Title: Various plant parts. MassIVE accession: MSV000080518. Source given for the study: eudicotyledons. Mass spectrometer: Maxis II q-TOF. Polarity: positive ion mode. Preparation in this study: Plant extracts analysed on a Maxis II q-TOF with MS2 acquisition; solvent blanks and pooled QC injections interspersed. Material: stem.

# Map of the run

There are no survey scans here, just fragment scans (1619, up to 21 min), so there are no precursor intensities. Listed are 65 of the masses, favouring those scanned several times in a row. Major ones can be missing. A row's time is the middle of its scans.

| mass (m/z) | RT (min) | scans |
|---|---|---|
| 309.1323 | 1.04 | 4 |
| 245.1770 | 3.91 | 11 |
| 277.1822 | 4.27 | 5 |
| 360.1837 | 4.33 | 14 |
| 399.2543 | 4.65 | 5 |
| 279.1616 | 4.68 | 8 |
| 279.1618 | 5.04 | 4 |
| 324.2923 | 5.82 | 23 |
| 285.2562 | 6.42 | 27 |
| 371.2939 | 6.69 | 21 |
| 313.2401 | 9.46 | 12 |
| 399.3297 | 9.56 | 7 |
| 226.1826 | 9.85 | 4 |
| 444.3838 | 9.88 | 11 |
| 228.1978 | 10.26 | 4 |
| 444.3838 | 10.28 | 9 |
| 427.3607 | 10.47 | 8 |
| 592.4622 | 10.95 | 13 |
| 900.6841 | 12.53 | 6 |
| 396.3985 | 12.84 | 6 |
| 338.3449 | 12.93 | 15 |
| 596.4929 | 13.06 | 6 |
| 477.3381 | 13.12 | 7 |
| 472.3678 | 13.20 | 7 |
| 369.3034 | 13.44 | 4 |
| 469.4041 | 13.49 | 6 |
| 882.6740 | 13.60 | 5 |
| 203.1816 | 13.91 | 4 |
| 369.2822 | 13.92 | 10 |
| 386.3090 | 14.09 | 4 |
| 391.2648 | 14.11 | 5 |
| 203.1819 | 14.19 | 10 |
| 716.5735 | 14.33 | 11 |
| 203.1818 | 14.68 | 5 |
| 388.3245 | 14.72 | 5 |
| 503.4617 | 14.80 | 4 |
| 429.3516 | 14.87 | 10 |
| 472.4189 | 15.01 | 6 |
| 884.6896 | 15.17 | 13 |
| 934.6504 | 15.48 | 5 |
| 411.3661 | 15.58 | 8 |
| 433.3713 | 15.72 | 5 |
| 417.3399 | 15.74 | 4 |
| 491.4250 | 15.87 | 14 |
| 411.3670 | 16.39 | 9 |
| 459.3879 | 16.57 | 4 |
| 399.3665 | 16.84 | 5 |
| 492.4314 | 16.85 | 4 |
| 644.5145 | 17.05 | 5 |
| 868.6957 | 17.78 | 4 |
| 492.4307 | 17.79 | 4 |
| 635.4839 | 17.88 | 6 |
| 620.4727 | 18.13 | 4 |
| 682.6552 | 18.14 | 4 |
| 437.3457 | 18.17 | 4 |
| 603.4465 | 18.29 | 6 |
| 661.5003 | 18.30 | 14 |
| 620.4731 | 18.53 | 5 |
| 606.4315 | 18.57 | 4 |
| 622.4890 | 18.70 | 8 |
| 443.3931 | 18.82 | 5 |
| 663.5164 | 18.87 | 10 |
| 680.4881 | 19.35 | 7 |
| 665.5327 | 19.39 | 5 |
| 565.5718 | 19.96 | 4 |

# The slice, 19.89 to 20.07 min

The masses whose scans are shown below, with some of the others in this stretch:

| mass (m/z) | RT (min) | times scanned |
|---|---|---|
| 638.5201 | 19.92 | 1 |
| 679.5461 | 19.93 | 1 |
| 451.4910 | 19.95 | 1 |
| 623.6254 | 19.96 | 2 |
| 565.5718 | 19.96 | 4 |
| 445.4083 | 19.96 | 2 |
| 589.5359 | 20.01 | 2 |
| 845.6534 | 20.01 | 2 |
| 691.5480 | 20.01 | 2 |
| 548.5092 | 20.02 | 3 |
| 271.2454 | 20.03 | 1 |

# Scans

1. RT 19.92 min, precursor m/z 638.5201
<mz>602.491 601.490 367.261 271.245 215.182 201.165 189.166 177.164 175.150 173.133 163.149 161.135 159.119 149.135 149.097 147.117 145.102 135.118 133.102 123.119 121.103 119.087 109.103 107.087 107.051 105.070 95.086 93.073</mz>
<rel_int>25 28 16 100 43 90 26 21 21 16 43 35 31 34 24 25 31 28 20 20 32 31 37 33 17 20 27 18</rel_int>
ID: Low-mass fragments fit 163.149 C12H19+, 107.087 C8H11+, 95.086 C7H11+. Formula: undetermined. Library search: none.

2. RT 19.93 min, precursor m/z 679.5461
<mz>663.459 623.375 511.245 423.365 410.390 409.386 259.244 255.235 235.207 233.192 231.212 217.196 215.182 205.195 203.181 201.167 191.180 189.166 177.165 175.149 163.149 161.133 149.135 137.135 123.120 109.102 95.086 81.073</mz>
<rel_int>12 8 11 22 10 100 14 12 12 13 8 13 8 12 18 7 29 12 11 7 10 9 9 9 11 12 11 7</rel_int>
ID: Low-mass fragments fit 163.149 C12H19+, 109.102 C8H13+, 95.086 C7H11+. Formula candidates: C48H71O2+, score 0.26. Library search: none.

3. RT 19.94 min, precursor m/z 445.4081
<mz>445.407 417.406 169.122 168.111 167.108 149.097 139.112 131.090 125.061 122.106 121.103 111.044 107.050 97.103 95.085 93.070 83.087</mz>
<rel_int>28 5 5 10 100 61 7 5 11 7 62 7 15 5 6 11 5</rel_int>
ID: Ion formula probably C30H53O2+. A better scan would help confirm this. (p = 0.83).
Peak formulas, by exact mass: 83.087 = C6H11+; 93.070 = C7H9+; 95.085 = C7H11+; 107.050 = C7H7O+; 111.044 = C6H7O2+; 125.061 = C7H9O2+; 139.112 = C9H15O+; 149.097 = C10H13O+; 167.108 = C10H15O2+; 169.122 = C10H17O2+; 417.406 = C29H53O+ (loss of CO)

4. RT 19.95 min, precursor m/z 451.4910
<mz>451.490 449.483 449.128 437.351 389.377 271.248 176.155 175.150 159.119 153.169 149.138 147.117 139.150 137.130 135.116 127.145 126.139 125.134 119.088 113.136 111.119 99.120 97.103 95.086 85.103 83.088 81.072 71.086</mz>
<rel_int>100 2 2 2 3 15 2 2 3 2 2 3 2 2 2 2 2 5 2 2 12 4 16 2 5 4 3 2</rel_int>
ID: Ion formula probably C31H63O+. A better scan would help confirm this.

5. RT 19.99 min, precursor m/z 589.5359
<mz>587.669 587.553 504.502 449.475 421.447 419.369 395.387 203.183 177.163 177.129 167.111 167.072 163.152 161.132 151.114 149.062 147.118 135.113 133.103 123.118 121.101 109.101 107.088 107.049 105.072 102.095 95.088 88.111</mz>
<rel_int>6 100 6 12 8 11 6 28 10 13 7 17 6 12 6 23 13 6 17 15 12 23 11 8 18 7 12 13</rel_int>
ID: Ion formula probably C37H69N2O3+. Another ion of the same compound would help confirm this. Much of the strong signal is not assigned to this ion.

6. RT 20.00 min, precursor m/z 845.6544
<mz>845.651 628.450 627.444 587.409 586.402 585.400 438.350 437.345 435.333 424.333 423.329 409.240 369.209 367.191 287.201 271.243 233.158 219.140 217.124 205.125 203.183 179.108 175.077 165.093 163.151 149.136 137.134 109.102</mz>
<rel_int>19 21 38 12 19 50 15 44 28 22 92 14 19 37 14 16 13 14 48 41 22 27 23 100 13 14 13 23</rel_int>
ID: The ion at 423.329 would be the monomer if this is a proton-bound dimer. Low-mass fragments fit 137.134 C10H17+, 109.102 C8H13+. Formula: undetermined. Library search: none.

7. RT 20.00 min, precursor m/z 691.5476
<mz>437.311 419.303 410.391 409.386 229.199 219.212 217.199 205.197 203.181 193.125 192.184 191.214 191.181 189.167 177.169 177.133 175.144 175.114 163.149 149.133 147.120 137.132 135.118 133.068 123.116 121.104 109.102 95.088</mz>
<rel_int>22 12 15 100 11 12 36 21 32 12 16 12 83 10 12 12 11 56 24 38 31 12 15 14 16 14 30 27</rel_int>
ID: Low-mass fragments fit 163.149 C12H19+, 135.118 C10H15+, 109.102 C8H13+. Formula: undetermined. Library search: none.

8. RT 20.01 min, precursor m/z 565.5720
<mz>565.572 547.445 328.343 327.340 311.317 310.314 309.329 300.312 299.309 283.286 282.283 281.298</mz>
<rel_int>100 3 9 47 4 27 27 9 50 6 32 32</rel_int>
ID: Ion formula C36H73N2O2+; adduct and structure open. A better scan would help confirm this. Much of the strong signal is not assigned to this ion.

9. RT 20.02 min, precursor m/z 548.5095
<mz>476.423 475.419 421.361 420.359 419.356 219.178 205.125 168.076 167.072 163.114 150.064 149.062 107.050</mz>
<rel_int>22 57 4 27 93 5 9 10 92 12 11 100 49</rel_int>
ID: Ion formula C35H66NO3+; adduct and structure open. A better scan would help confirm this.

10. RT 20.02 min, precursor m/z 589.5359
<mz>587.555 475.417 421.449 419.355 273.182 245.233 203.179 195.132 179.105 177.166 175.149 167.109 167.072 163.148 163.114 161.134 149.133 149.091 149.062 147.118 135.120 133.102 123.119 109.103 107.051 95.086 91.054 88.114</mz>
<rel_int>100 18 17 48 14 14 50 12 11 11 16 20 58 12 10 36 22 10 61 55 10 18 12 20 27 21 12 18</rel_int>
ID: Formula: undetermined. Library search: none.

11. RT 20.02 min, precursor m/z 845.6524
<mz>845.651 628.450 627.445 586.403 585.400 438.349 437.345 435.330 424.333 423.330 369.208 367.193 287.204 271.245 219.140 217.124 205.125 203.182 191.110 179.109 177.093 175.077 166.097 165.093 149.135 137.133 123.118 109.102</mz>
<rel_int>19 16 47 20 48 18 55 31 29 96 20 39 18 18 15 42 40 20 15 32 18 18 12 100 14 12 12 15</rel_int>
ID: The ion at 423.330 would be the monomer if this is a proton-bound dimer. Low-mass fragments fit 137.133 C10H17+, 123.118 C9H15+, 109.102 C8H13+. Formula: undetermined. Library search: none.

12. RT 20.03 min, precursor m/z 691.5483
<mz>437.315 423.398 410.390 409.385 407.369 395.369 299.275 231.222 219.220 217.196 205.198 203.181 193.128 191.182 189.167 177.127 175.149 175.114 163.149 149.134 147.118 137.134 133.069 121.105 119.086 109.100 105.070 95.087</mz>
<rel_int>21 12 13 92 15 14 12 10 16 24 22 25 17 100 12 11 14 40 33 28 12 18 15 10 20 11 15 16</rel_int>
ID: Low-mass fragments fit 163.149 C12H19+, 137.134 C10H17+, 95.087 C7H11+. Formula: undetermined. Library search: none.

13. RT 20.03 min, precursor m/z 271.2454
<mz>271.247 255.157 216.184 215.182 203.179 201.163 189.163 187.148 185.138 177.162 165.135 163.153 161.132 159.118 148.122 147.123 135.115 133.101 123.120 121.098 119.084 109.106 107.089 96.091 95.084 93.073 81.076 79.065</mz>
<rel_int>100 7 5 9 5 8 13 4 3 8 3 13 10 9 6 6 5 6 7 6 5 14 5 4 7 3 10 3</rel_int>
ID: Mass differences fit C4H8 to 215.182. Formula: undetermined. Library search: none.

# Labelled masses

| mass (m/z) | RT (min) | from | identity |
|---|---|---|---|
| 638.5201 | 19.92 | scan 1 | not assigned |
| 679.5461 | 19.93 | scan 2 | not assigned |
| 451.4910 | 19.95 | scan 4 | tentatively C31H63O+ |
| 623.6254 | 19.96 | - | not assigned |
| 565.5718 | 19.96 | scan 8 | probably C36H73N2O2+ (the spectrum may be mixed) |
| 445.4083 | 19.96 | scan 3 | tentatively C30H53O2+ |
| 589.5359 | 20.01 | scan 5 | tentatively C37H69N2O3+ (the spectrum may be mixed) |
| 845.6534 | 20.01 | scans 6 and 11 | not assigned |
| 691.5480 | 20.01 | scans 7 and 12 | not assigned |
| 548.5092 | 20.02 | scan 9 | probably C35H66NO3+ |
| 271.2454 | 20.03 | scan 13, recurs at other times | not assigned (perhaps background, or a peak's tail) |